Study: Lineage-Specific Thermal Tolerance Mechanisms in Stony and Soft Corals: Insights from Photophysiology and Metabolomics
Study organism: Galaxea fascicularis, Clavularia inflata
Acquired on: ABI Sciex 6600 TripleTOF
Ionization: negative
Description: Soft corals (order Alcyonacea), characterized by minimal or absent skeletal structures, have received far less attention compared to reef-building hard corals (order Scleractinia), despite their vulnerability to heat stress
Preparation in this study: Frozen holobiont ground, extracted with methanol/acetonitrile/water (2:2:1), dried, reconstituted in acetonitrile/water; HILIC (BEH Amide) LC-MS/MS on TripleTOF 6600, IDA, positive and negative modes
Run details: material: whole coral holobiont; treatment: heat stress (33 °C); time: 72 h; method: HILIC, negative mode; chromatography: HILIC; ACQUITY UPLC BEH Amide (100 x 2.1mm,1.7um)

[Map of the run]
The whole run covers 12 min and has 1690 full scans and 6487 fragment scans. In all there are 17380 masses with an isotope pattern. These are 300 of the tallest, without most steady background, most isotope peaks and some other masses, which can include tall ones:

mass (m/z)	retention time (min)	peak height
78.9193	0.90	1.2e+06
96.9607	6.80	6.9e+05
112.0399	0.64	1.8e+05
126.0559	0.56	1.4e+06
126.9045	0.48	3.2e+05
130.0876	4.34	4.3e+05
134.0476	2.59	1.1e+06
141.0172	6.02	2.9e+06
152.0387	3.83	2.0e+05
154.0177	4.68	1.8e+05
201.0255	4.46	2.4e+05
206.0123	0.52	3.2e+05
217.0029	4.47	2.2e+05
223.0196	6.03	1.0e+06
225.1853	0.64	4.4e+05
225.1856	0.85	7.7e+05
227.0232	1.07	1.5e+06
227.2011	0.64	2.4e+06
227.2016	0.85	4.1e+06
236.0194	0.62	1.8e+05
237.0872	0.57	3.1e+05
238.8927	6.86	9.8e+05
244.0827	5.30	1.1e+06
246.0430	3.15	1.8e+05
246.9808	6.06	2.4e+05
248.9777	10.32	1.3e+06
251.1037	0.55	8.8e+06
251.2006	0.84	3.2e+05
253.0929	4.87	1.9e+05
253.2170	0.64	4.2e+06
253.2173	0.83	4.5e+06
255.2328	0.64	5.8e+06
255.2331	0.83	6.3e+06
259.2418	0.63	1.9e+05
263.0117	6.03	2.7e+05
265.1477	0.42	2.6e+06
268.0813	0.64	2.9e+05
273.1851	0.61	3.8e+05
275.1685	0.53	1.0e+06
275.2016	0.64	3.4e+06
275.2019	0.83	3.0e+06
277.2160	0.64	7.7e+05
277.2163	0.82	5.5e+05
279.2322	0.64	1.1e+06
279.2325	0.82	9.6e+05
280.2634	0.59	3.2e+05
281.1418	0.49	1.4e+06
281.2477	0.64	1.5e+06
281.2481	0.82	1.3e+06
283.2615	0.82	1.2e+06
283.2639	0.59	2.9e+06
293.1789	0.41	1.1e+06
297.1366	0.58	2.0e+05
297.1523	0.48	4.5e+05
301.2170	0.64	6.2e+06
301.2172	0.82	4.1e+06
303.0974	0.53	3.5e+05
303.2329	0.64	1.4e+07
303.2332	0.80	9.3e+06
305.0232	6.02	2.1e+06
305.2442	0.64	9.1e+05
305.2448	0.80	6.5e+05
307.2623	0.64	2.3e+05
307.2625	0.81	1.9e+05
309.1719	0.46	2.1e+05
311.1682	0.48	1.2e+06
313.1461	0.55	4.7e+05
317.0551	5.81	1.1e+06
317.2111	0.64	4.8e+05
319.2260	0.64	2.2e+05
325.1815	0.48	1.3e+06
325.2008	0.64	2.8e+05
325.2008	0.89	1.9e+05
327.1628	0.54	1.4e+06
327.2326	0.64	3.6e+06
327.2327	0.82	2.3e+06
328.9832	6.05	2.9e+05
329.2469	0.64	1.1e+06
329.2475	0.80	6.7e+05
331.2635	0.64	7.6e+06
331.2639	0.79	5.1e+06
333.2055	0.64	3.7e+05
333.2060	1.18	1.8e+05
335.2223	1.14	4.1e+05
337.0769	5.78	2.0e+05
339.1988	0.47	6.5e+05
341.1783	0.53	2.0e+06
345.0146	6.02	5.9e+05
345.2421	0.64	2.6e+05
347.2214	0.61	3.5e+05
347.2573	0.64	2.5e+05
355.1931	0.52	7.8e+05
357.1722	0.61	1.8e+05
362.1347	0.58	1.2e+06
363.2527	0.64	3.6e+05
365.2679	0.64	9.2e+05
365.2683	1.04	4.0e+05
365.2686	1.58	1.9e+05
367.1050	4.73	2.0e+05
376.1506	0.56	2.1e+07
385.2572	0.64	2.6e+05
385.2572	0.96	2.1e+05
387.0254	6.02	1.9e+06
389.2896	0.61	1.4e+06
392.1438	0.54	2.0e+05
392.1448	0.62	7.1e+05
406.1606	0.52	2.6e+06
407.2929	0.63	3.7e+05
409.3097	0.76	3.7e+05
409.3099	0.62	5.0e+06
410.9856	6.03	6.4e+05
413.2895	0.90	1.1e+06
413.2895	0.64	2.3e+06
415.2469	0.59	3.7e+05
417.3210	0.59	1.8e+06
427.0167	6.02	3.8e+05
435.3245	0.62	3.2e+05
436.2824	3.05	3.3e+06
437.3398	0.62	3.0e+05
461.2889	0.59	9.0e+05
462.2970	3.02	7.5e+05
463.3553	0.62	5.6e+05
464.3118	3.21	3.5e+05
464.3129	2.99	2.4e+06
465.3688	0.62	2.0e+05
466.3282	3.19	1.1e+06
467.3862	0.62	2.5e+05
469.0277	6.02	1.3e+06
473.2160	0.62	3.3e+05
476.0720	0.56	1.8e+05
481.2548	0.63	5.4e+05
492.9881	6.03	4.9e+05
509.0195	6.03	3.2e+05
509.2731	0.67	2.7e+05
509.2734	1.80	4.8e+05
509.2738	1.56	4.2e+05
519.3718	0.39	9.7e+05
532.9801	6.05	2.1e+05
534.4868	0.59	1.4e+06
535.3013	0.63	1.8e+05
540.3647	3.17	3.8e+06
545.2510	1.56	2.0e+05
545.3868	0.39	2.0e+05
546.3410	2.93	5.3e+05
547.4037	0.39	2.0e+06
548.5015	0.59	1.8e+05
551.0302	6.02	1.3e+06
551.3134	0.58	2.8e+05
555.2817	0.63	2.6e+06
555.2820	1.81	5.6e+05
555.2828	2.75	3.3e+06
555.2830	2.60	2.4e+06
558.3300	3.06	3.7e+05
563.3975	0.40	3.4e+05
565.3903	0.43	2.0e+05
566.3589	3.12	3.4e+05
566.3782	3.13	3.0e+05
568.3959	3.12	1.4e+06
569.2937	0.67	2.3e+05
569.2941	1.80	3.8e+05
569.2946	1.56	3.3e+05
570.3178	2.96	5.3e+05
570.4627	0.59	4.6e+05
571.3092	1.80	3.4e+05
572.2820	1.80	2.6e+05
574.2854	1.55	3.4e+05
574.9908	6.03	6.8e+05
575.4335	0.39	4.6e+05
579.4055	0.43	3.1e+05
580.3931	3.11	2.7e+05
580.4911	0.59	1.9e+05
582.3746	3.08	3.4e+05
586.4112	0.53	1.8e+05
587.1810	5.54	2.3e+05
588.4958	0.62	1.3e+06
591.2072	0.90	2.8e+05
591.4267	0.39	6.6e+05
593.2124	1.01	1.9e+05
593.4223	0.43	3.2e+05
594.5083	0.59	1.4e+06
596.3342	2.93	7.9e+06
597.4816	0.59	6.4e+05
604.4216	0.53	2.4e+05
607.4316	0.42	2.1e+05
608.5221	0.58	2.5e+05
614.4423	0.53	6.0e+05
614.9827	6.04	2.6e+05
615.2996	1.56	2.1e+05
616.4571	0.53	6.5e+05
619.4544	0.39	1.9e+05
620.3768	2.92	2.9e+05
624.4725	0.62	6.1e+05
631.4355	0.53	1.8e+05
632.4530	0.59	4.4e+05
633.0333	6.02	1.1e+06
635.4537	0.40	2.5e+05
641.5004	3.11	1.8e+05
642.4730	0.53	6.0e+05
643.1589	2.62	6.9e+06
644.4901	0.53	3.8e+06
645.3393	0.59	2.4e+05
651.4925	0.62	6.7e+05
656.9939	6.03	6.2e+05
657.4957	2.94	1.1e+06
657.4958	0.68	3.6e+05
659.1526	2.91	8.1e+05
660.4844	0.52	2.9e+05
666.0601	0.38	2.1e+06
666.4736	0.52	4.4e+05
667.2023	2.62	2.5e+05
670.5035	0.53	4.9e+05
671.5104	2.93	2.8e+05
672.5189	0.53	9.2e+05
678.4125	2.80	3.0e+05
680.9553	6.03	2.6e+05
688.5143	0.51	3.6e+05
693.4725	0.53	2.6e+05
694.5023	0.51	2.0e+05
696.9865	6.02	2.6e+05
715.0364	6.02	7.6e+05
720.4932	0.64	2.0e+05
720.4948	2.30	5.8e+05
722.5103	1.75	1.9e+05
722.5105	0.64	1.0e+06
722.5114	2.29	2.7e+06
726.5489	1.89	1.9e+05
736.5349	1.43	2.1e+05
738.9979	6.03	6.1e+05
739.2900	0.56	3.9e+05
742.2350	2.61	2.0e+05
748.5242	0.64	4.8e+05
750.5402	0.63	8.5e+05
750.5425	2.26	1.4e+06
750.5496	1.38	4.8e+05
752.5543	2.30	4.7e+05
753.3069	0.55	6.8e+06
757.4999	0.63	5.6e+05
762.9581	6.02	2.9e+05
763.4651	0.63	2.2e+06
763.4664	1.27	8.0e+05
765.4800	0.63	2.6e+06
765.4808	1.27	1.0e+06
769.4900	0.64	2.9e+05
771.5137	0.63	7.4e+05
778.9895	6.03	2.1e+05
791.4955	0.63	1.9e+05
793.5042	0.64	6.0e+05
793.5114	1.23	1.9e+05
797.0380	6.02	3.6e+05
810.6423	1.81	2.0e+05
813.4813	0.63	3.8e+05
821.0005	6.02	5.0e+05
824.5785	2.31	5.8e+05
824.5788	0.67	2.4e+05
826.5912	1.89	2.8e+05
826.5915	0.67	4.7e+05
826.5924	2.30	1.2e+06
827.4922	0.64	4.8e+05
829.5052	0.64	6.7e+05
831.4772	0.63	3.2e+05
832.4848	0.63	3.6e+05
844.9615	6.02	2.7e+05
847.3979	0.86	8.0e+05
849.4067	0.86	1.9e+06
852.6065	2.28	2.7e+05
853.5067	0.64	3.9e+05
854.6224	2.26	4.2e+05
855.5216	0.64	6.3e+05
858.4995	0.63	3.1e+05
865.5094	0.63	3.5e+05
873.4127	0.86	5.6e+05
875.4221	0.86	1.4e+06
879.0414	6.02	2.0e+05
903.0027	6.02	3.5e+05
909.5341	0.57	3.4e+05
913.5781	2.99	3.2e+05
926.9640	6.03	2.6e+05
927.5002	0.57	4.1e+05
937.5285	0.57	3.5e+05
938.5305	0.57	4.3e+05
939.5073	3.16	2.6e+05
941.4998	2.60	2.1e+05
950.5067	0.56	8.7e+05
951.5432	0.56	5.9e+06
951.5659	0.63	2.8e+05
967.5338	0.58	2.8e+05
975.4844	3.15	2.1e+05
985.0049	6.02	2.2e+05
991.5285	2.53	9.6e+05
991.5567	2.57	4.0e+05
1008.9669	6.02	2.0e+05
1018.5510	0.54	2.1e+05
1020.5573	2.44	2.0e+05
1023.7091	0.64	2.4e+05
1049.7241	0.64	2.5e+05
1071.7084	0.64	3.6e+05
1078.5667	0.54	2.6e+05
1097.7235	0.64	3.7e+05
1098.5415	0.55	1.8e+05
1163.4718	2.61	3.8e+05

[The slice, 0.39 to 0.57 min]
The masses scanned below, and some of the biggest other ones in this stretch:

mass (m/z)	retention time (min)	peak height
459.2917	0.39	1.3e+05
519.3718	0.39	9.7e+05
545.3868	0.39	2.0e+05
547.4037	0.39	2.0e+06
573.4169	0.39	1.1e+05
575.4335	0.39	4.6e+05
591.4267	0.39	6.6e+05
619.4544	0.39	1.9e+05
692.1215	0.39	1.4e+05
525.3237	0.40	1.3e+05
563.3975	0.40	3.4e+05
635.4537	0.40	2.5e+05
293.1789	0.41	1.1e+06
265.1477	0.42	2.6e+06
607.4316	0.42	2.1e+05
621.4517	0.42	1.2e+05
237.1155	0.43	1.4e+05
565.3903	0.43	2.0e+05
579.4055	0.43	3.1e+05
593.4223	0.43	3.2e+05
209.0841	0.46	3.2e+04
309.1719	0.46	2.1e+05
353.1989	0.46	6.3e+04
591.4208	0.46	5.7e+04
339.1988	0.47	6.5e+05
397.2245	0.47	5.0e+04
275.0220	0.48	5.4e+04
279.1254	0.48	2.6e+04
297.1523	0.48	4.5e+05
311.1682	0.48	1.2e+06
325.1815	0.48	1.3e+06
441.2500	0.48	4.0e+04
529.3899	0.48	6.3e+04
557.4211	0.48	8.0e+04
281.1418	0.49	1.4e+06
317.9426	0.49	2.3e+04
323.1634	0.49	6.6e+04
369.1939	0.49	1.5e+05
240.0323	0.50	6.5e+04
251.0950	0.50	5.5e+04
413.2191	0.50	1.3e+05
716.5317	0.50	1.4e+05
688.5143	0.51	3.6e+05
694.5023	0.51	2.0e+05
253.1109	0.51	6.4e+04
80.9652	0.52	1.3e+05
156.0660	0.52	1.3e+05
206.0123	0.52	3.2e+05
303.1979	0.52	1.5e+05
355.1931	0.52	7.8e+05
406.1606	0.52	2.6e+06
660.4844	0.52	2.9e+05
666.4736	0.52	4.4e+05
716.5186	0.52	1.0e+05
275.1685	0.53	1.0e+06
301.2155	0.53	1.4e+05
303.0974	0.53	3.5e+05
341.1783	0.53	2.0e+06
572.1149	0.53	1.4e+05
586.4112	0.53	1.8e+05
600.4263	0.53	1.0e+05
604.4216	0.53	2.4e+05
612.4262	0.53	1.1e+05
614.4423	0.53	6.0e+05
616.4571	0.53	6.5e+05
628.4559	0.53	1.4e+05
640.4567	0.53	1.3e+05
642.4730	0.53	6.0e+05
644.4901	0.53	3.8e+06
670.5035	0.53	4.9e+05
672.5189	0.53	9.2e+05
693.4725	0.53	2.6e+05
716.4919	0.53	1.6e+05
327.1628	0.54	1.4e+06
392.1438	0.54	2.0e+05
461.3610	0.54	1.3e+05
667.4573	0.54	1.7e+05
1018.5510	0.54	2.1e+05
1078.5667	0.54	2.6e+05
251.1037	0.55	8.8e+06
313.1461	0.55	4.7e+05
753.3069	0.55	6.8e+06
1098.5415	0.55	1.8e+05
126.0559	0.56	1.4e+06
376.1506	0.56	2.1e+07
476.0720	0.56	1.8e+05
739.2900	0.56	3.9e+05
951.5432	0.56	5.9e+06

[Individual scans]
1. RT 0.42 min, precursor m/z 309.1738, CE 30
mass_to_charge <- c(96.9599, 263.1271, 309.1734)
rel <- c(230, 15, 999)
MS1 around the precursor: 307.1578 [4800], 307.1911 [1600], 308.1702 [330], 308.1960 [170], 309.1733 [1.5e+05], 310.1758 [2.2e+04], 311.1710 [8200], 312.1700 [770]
Likely C12-ae1s (tentative), CCCCCCCCCCCCOCCOS(=O)(=O)O or a close isomer (C14H30O5S, [M-H]-). Likely class: Organic sulfuric acids and derivatives.
Annotated peaks: 96.9599: HO4S- | 309.1734: C14H29O5S- precursor

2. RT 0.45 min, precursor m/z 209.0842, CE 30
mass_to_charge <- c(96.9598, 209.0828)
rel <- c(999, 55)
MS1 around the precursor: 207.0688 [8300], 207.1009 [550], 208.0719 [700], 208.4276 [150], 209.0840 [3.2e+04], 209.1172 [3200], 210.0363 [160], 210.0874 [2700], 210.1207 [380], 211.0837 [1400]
C8H17O4S-; most likely C8H18O4S as [M-H]-. No structure assigned. Likely class: Organic sulfuric acids and derivatives.
Annotated peaks: 96.9598: HO4S- | 209.0828: C8H17O4S- precursor

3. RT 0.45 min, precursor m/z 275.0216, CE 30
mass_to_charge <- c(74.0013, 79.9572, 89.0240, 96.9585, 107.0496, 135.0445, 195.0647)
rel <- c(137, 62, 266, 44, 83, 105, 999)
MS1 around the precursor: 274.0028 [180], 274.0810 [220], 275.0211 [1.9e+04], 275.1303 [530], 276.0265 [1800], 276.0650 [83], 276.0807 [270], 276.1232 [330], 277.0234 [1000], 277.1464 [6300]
C10H11O7S-; most likely C10H12O7S as [M-H]-. No structure assigned.
Annotated peaks: 89.0240: C3H5O3- | 96.9585: HO4S- | 107.0496: C7H7O- | 135.0445: C8H7O2- | 195.0647: C10H11O4- (loss of SO3)
Ranked candidates for C10H12O7S [M-H]-: COC(=O)C(O)Cc1ccc(OS(=O)(=O)O)cc1 (in silico) 16% | something else 84%

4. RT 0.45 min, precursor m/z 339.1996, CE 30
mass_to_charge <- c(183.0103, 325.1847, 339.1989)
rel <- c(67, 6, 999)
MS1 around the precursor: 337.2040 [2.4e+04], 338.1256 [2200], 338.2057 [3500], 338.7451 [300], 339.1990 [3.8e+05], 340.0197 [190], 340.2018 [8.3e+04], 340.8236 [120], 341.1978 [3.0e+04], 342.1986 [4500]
C19H31O3S-; most likely C19H32O3S as [M-H]-. No structure assigned. This scan alone may not settle the call.
Annotated peaks: 325.1847: C18H29O3S- (loss of CH2) | 339.1989: C19H31O3S- precursor
Ranked candidates for C19H32O3S [M-H]-: 4-tridecan-3-ylbenzenesulfonic acid, CCCCCCCCCCC(CC)c1ccc(S(=O)(=O)O)cc1 11% | 4-(5-methyldodecan-3-yl)benzenesulfonic acid, CCCCCCCC(C)CC(CC)c1ccc(S(=O)(=O)O)cc1 4% | 4-(6-methyldodecan-3-yl)benzenesulfonic acid, CCCCCCC(C)CCC(CC)c1ccc(S(=O)(=O)O)cc1 3% | something else 82%

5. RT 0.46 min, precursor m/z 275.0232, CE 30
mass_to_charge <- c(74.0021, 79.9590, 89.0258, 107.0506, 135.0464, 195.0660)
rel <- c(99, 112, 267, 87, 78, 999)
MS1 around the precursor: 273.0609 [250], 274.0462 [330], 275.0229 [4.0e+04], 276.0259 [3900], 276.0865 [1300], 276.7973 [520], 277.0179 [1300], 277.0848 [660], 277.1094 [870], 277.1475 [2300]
C10H11O7S-; most likely C10H12O7S as [M-H]-. No structure assigned.
Annotated peaks: 89.0258: C3H5O3- | 107.0506: C7H7O- | 135.0464: C8H7O2- | 195.0660: C10H11O4- (loss of SO3)
Ranked candidates for C10H12O7S [M-H]-: COC(=O)C(O)Cc1ccc(OS(=O)(=O)O)cc1 (in silico) 16% | something else 84%

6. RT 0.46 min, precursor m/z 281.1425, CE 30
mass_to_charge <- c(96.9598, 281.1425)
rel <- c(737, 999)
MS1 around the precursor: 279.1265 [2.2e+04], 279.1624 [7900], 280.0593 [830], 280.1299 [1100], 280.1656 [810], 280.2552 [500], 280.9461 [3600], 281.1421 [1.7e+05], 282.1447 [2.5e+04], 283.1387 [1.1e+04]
C12H25O5S-; most likely C12H26O5S as [M-H]-. No structure assigned. Likely class: Organic sulfuric acids and derivatives. This scan alone may not settle the call.
Annotated peaks: 96.9598: HO4S- | 281.1425: C12H25O5S- precursor
Ranked candidates for C12H26O5S [M-H]-: 12-hydroxydodecyl hydrogen sulfate, O=S(=O)(O)OCCCCCCCCCCCCO 11% | 2-hydroxydodecyl hydrogen sulfate, CCCCCCCCCCC(O)COS(=O)(=O)O 6% | something else 83%

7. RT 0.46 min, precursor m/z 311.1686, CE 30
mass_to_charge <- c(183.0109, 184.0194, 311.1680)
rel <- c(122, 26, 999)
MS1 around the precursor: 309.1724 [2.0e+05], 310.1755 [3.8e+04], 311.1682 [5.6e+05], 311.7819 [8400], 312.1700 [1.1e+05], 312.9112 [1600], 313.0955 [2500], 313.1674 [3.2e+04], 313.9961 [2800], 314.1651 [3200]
C17H27O3S-; most likely C17H28O3S as [M-H]-. No structure assigned. Likely class: Benzene and substituted derivatives.
Annotated peaks: 183.0109: C8H7O3S- | 311.1680: C17H27O3S- precursor
Ranked candidates for C17H28O3S [M-H]-: 4-undecan-3-ylbenzenesulfonic acid, CCCCCCCCC(CC)c1ccc(S(=O)(=O)O)cc1 13% | 4-undecan-6-ylbenzenesulfonic acid, CCCCCC(CCCCC)c1ccc(S(=O)(=O)O)cc1 11% | C11-LAS, CCCCCCC(CCCC)c1ccc(S(=O)(=O)O)cc1 7% | 4-undecan-2-ylbenzenesulfonic acid, CCCCCCCCCC(C)c1ccc(S(=O)(=O)O)cc1 7% | something else 62%

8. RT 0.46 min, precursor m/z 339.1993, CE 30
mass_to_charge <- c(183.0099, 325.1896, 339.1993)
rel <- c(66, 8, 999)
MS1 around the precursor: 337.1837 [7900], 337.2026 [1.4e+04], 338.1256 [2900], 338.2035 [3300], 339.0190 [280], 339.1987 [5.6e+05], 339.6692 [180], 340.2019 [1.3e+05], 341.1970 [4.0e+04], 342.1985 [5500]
Tentative composition C19H31O3S-. This scan alone may not settle the call.

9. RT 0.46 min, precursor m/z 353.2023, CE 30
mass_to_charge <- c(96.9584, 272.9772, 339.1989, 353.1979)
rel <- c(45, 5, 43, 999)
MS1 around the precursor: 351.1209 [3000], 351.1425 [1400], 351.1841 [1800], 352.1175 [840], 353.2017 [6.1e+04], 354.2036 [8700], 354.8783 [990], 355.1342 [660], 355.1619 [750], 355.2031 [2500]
Ion formula C16H33O6S-; adduct and structure open. Another ion of the same compound would help confirm this.

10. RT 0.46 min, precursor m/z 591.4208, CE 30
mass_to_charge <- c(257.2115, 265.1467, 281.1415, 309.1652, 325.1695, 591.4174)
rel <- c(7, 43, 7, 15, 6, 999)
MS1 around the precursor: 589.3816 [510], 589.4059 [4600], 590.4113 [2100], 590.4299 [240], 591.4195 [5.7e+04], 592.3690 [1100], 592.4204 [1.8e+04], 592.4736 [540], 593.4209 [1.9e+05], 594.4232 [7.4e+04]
Tentative formulas, best first: C30H59N2O9- 0.13.

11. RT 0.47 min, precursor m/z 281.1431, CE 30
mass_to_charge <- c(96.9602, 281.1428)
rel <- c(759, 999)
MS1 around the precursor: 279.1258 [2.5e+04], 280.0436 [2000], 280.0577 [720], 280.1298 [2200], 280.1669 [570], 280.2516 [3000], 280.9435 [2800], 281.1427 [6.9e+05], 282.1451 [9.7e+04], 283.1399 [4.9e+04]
C12H25O5S-; most likely C12H26O5S as [M-H]-. No structure assigned. Likely class: Organic sulfuric acids and derivatives.
Annotated peaks: 96.9602: HO4S- | 281.1428: C12H25O5S- precursor
Ranked candidates for C12H26O5S [M-H]-: 12-hydroxydodecyl hydrogen sulfate, O=S(=O)(O)OCCCCCCCCCCCCO 12% | 2-hydroxydodecyl hydrogen sulfate, CCCCCCCCCCC(O)COS(=O)(=O)O 6% | something else 82%

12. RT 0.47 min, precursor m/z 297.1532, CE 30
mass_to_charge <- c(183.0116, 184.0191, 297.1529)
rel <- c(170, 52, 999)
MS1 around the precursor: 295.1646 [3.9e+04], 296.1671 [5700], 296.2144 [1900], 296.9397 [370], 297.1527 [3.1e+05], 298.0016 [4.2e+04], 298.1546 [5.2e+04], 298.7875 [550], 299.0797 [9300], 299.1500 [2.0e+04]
C16H25O3S-; most likely C16H26O3S as [M-H]-. No structure assigned. Likely class: Benzene and substituted derivatives.
Annotated peaks: 183.0116: C8H7O3S- | 297.1529: C16H25O3S- precursor
Ranked candidates for C16H26O3S [M-H]-: 4-decan-3-ylbenzenesulfonic acid, CCCCCCCC(CC)c1ccc(S(=O)(=O)O)cc1 19% | 4-decan-2-ylbenzenesulfonic acid, CCCCCCCCC(C)c1ccc(S(=O)(=O)O)cc1 7% | 4-decylbenzenesulfonic acid, CCCCCCCCCCc1ccc(S(=O)(=O)O)cc1 5% | 4-decan-5-ylbenzenesulfonic acid, CCCCCC(CCCC)c1ccc(S(=O)(=O)O)cc1 4% | C10-LAS, CCCCCCC(CCC)c1ccc(S(=O)(=O)O)cc1 4% | something else 61%

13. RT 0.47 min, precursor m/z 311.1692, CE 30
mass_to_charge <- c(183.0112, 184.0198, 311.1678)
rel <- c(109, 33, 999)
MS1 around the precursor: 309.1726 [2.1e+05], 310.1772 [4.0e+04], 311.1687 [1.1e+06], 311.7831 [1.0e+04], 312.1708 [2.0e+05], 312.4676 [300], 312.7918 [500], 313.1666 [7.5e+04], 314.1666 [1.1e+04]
Ion formula C14H29O5S-; adduct and structure open. The selected precursor is its M+2 isotope peak.

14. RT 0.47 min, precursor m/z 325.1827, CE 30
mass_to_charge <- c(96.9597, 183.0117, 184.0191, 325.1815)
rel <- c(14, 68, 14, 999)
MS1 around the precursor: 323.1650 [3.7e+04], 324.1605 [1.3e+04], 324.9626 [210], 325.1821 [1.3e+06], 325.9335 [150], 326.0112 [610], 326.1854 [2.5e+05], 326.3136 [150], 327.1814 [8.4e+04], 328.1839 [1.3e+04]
Tentatively Dodecylbenzenesulfonic acid, CCCCCCCCCCCCc1ccc(S(=O)(=O)O)cc1 or a related isomer (C18H30O3S, [M-H]-).
Annotated peaks: 183.0117: C8H7O3S- | 325.1815: C18H29O3S- precursor
Ranked candidates for C18H30O3S [M-H]-: Dodecylbenzenesulfonic acid, CCCCCCCCCCCCc1ccc(S(=O)(=O)O)cc1 48% | 4-dodecan-3-ylbenzenesulfonic acid, CCCCCCCCCC(CC)c1ccc(S(=O)(=O)O)cc1 6% | something else 46%

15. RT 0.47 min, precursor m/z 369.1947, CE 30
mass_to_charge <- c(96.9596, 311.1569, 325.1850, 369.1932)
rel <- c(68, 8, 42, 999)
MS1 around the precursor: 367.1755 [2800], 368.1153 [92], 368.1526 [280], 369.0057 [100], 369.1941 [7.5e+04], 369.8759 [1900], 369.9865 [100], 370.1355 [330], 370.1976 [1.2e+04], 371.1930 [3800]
Likely C12-ae1s (tentative), CCCCCCCCCCCCOCCOS(=O)(=O)O or a close isomer (C14H30O5S, [M+CH3COO]-). Another ion of the same compound would help confirm this.
Annotated peaks: 96.9596: HO4S- | 369.1932: C16H33O7S- precursor

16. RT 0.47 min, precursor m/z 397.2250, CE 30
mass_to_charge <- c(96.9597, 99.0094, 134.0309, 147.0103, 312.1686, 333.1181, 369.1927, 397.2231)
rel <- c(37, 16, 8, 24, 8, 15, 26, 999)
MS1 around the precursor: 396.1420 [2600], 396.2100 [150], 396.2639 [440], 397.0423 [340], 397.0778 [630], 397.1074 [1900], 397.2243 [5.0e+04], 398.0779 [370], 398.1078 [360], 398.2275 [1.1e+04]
Tentative composition C18H37O7S-. This scan alone may not settle the call.
Annotated peaks: 96.9597: HO4S- | 99.0094: C4H3O3- | 369.1927: C16H33O7S- (loss of C2H4) | 397.2231: C18H37O7S- precursor
Ranked candidates for C18H38O7S [M-H]-: 2-[2-(2-dodecoxyethoxy)ethoxy]ethyl hydrogen sulfate, CCCCCCCCCCCCOCCOCCOCCOS(=O)(=O)O 28% | 9,10,18-trihydroxyoctadecan-8-yl hydrogen sulfate, CCCCCCCC(OS(=O)(=O)O)C(O)C(O)CCCCCCCCO 3% | something else 69%

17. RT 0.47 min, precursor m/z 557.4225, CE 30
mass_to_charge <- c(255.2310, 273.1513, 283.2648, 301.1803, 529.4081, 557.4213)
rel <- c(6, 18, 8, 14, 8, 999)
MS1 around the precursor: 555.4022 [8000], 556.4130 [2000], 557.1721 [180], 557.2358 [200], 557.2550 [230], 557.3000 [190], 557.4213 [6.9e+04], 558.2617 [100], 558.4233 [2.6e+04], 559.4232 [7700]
Tentative composition C35H57O5-. Another ion of the same compound would help confirm this.
Annotated peaks: 255.2310: C16H31O2- | 273.1513: C17H21O3- | 283.2648: C18H35O2- | 301.1803: C19H25O3- | 557.4213: C35H57O5- precursor

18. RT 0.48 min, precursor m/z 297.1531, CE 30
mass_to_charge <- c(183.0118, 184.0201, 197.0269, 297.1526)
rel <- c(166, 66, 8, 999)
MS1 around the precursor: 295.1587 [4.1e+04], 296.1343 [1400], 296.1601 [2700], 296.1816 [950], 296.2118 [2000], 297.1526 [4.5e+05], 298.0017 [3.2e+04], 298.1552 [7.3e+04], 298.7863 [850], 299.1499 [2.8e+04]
C16H25O3S-; most likely C16H26O3S as [M-H]-. No structure assigned. Likely class: Benzene and substituted derivatives.
Annotated peaks: 183.0118: C8H7O3S- | 197.0269: C9H9O3S- | 297.1526: C16H25O3S- precursor
Ranked candidates for C16H26O3S [M-H]-: 4-decan-3-ylbenzenesulfonic acid, CCCCCCCC(CC)c1ccc(S(=O)(=O)O)cc1 19% | 4-decan-2-ylbenzenesulfonic acid, CCCCCCCCC(C)c1ccc(S(=O)(=O)O)cc1 7% | 4-decylbenzenesulfonic acid, CCCCCCCCCCc1ccc(S(=O)(=O)O)cc1 5% | 4-decan-5-ylbenzenesulfonic acid, CCCCCC(CCCC)c1ccc(S(=O)(=O)O)cc1 4% | C10-LAS, CCCCCCC(CCC)c1ccc(S(=O)(=O)O)cc1 4% | something else 61%

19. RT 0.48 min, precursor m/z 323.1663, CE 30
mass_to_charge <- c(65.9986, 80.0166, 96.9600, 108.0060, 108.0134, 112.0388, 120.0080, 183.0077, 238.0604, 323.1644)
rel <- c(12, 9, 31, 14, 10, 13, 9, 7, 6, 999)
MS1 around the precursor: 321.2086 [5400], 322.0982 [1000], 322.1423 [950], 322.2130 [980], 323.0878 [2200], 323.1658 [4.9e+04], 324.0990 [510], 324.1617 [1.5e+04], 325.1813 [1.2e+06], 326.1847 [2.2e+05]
Tentative composition C18H27O3S-. This scan alone may not settle the call.

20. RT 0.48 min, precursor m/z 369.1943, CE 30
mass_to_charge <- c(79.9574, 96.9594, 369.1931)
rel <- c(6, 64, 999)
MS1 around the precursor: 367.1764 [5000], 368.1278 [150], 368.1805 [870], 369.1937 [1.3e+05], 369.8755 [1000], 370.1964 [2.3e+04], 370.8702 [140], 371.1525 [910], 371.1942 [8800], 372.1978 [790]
Tentatively C12-ae1s (tentative), CCCCCCCCCCCCOCCOS(=O)(=O)O or a related isomer (C14H30O5S, [M+CH3COO]-). Another ion of the same compound would help confirm this.
Annotated peaks: 96.9594: HO4S- | 369.1931: C16H33O7S- precursor

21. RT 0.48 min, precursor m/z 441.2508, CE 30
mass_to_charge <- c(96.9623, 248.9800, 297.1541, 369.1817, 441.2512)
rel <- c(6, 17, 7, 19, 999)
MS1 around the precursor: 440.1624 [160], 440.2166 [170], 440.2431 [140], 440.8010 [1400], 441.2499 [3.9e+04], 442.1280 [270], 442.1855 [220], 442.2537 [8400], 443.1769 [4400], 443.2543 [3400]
Tentative composition C20H41O8S-. Another ion of the same compound would help confirm this.

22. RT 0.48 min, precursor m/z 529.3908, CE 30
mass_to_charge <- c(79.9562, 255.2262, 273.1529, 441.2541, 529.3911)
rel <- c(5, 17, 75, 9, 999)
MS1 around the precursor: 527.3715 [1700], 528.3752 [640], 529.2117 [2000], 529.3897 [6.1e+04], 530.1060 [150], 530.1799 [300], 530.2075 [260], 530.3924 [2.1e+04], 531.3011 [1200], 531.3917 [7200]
Tentative composition C30H57O5S-.
Annotated peaks: 273.1529: C14H25O3S- | 529.3911: C30H57O5S- precursor

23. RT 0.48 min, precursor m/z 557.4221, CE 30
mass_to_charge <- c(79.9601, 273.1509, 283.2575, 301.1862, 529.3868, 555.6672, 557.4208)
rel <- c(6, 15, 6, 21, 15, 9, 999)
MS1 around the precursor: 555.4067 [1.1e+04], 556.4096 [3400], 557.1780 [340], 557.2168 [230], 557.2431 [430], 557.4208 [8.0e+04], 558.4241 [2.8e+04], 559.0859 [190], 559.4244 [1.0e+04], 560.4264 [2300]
Tentative composition C35H57O5-. Another ion of the same compound would help confirm this.

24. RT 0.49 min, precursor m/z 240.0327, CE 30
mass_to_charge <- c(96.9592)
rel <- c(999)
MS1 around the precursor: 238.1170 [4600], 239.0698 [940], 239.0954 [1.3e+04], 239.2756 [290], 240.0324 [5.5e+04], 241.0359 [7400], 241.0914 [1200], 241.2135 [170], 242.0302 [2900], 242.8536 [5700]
C10H10NO4S-; most likely C10H11NO4S as [M-H]-. No structure assigned. Likely class: Indoles and derivatives.
Annotated peaks: 96.9592: HO4S-
Ranked candidates for C10H11NO4S [M-H]-: O=S(=O)(O)OCCc1c[nH]c2ccccc12 (in silico) 11% | O=S(=O)(O)OCCc1cc2ccccc2[nH]1 (in silico) 5% | something else 84%

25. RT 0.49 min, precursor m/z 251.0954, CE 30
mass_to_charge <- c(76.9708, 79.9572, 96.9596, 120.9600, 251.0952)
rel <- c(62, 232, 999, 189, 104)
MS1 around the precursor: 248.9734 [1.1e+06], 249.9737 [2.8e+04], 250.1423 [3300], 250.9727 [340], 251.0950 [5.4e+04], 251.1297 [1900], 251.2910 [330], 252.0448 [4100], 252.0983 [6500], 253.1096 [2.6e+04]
C10H19O5S-; most likely C10H20O5S as [M-H]-. No structure assigned. Likely class: Organic sulfonic acids and derivatives. This scan alone may not settle the call.
Annotated peaks: 76.9708: CHO2S- | 96.9596: HO4S- | 120.9600: C2HO4S- | 251.0952: C10H19O5S- precursor
Ranked candidates for C10H20O5S [M-H]-: 2-octoxy-2-oxoethanesulfonic acid, CCCCCCCCOC(=O)CS(=O)(=O)O 42% | 2-(6-methylheptoxy)-2-oxoethanesulfonic acid, CC(C)CCCCCOC(=O)CS(=O)(=O)O 5% | CCCCC(CC)COC(=O)CS(=O)(=O)O (in silico) 5% | something else 48%

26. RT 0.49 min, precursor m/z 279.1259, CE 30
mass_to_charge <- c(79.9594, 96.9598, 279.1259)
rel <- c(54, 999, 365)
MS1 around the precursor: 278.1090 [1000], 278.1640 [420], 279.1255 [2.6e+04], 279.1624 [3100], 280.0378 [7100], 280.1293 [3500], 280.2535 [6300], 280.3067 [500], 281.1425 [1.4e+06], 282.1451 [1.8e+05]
C12H23O5S-; most likely C12H24O5S as [M-H]-. No structure assigned. This scan alone may not settle the call.
Annotated peaks: 96.9598: HO4S- | 279.1259: C12H23O5S- precursor

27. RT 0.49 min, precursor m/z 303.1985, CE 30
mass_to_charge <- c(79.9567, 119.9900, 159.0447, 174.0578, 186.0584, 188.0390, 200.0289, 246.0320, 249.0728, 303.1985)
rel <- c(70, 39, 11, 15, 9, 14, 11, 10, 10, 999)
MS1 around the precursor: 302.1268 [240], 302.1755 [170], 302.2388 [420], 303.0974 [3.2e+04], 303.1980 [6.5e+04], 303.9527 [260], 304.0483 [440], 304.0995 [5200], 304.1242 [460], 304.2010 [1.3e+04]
Tentative composition C16H31O3S-. Another ion of the same compound would help confirm this.

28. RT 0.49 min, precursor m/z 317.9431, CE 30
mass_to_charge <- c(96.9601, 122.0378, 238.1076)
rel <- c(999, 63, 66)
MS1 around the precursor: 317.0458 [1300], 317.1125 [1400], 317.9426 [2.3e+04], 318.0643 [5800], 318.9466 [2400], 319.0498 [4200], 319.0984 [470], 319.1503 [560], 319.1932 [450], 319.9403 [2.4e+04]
Tentative formulas, best first: C10H9BrNO4S- 0.17.

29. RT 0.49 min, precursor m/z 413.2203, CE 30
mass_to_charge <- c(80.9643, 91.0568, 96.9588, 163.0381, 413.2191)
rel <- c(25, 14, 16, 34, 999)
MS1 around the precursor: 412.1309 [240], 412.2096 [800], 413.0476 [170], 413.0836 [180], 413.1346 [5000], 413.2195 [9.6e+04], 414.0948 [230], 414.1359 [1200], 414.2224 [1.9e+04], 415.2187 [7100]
Tentative composition C18H37O8S-. Another ion of the same compound would help confirm this.
Annotated peaks: 80.9643: HO3S- | 96.9588: HO4S- | 163.0381: C9H7O3- | 413.2191: C18H37O8S- precursor

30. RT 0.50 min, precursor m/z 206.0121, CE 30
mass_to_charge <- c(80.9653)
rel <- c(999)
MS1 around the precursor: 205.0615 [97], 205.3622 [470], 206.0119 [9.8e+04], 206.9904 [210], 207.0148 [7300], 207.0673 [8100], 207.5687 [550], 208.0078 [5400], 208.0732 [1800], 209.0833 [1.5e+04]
C6H8NO5S-; most likely C6H9NO5S as [M-H]-. No structure assigned.
Annotated peaks: 80.9653: HO3S-
Ranked candidates for C6H9NO5S [M-H]-: 1-ethyl-2,5-dioxopyrrolidine-3-sulfonic acid, CCN1C(=O)CC(S(=O)(=O)O)C1=O 15% | something else 85%

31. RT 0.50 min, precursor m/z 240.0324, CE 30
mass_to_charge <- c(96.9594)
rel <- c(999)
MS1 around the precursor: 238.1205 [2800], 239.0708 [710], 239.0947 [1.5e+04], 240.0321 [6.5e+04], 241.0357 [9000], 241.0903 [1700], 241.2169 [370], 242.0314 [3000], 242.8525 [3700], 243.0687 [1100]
C10H10NO4S-; most likely C10H11NO4S as [M-H]-. No structure assigned. Likely class: Indoles and derivatives.
Annotated peaks: 96.9594: HO4S-
Ranked candidates for C10H11NO4S [M-H]-: O=S(=O)(O)OCCc1c[nH]c2ccccc12 (in silico) 11% | O=S(=O)(O)OCCc1cc2ccccc2[nH]1 (in silico) 5% | something else 84%

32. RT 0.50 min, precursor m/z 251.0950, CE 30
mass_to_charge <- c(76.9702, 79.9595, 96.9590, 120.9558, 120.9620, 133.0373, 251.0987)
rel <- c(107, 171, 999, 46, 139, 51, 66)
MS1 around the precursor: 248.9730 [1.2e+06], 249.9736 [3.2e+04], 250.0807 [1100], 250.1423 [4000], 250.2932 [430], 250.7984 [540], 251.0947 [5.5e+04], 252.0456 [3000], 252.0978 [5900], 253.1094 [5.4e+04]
C10H19O5S-; most likely C10H20O5S as [M-H]-. No structure assigned. Likely class: Organic sulfonic acids and derivatives. This scan alone may not settle the call.
Annotated peaks: 76.9702: CHO2S- | 96.9590: HO4S-
Ranked candidates for C10H20O5S [M-H]-: 2-octoxy-2-oxoethanesulfonic acid, CCCCCCCCOC(=O)CS(=O)(=O)O 42% | 2-(6-methylheptoxy)-2-oxoethanesulfonic acid, CC(C)CCCCCOC(=O)CS(=O)(=O)O 5% | CCCCC(CC)COC(=O)CS(=O)(=O)O (in silico) 5% | something else 48%

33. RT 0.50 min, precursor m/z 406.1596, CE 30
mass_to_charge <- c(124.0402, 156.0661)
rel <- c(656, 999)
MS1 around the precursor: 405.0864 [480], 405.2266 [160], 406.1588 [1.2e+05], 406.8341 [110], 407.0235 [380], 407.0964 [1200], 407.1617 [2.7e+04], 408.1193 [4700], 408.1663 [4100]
Tentative composition C19H24N3O7-.
Annotated peaks: 124.0402: C6H6NO2- | 156.0661: C7H10NO3-

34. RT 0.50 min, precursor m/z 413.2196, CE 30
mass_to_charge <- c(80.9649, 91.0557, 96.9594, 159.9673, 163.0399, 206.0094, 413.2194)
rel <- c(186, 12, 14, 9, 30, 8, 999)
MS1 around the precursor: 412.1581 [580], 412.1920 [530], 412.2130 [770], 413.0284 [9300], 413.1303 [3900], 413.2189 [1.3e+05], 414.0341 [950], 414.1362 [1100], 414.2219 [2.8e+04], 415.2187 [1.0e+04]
Tentative composition C18H37O8S-. Another ion of the same compound would help confirm this.
Annotated peaks: 80.9649: HO3S- | 91.0557: C7H7- | 96.9594: HO4S- | 163.0399: C9H7O3- | 413.2194: C18H37O8S- precursor

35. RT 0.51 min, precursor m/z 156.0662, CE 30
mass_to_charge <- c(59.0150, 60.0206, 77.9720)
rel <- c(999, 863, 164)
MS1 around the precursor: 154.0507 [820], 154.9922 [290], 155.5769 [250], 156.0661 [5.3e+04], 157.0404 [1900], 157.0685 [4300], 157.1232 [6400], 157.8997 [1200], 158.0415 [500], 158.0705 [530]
Appears at about the same time as scan 33, whose fragments include this mass, so it may be a piece broken off in the ion source. From this scan alone: Ion formula C7H10NO3-; adduct and structure open. This scan alone may not settle the call.
Annotated peaks: 59.0150: C2H3O2- (loss of C5H7NO)
Ranked candidates for C7H11NO3 [M-H]-: ethyl 2-cyano-3-methoxypropanoate, CCOC(=O)C(C#N)COC 14% | something else 86%

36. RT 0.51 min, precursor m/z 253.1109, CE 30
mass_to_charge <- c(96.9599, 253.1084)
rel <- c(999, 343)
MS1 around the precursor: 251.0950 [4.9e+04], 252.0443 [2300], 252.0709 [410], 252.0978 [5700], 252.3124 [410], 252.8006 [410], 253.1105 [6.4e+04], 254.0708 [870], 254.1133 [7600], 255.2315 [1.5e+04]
Tentative composition C10H21O5S-. Another ion of the same compound would help confirm this.
Annotated peaks: 96.9599: HO4S- | 253.1084: C10H21O5S- precursor

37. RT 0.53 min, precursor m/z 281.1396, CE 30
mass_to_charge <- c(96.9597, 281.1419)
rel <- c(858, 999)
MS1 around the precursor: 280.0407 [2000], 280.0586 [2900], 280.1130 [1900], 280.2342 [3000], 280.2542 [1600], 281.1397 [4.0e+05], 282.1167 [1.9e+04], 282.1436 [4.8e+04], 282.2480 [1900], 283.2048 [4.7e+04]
C12H25O5S-; most likely C12H26O5S as [M-H]-. No structure assigned. Likely class: Organic sulfuric acids and derivatives.
Annotated peaks: 96.9597: HO4S- | 281.1419: C12H25O5S- precursor
Ranked candidates for C12H26O5S [M-H]-: 12-hydroxydodecyl hydrogen sulfate, O=S(=O)(O)OCCCCCCCCCCCCO 12% | 2-hydroxydodecyl hydrogen sulfate, CCCCCCCCCCC(O)COS(=O)(=O)O 6% | something else 82%

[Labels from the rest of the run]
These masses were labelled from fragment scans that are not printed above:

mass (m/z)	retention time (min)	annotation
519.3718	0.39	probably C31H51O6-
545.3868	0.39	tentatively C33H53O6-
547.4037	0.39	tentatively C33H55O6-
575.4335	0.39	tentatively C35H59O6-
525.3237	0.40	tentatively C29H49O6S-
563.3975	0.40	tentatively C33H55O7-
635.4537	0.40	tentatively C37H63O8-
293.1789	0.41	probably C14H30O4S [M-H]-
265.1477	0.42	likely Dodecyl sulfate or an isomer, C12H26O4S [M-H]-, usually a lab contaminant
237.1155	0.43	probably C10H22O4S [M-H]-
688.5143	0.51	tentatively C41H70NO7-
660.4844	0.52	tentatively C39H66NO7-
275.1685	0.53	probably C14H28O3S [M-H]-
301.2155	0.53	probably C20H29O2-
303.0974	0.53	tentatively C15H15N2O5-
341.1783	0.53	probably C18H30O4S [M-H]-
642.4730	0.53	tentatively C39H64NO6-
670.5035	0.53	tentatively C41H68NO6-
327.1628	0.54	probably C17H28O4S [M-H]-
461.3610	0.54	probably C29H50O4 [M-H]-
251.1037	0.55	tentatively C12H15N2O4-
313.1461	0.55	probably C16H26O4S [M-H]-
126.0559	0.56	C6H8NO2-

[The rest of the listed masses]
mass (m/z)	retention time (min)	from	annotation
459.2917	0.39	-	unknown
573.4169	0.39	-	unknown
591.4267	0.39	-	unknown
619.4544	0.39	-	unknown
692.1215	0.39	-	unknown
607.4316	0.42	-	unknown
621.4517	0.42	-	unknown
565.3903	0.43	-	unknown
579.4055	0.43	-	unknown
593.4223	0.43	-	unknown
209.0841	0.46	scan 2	probably C8H18O4S [M-H]-
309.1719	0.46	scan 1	likely C12-ae1s (tentative) or an isomer, C14H30O5S [M-H]-, usually a lab contaminant
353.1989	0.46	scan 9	probably C16H33O6S-
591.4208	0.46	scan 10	unknown
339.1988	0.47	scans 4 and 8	probably C19H32O3S [M-H]-
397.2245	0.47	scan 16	tentatively C18H37O7S-
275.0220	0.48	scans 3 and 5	probably C10H12O7S [M-H]-
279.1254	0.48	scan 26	probably C12H24O5S [M-H]-
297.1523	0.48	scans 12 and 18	probably C16H26O3S [M-H]-
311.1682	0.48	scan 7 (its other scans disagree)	probably C17H28O3S [M-H]-
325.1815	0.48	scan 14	tentatively Dodecylbenzenesulfonic acid or an isomer, C18H30O3S [M-H]-, usually a lab contaminant
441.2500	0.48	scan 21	tentatively C20H41O8S-
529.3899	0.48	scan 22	tentatively C30H57O5S-
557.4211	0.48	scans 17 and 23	tentatively C35H57O5-
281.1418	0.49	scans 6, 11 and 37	probably C12H26O5S [M-H]-
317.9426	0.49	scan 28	unknown
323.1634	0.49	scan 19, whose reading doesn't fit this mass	unknown
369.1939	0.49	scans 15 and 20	likely C12-ae1s (tentative) or an isomer, C14H30O5S [M+CH3COO]-, usually a lab contaminant
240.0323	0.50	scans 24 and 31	probably C10H11NO4S [M-H]-
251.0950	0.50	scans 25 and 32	probably C10H20O5S [M-H]-
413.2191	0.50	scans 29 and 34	tentatively C18H37O8S-
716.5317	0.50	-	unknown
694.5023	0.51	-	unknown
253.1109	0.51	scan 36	tentatively C10H21O5S-
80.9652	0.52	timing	probably an in-source fragment of the molecule that gives 413.2191 (tentatively C18H37O8S-)
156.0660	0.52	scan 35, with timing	C7H10NO3-, probably an in-source fragment of the molecule that gives 406.1606 (tentatively C19H24N3O7-)
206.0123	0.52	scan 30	probably C6H9NO5S [M-H]-
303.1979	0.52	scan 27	tentatively C16H31O3S-
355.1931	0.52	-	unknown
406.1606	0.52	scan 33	tentatively C19H24N3O7-
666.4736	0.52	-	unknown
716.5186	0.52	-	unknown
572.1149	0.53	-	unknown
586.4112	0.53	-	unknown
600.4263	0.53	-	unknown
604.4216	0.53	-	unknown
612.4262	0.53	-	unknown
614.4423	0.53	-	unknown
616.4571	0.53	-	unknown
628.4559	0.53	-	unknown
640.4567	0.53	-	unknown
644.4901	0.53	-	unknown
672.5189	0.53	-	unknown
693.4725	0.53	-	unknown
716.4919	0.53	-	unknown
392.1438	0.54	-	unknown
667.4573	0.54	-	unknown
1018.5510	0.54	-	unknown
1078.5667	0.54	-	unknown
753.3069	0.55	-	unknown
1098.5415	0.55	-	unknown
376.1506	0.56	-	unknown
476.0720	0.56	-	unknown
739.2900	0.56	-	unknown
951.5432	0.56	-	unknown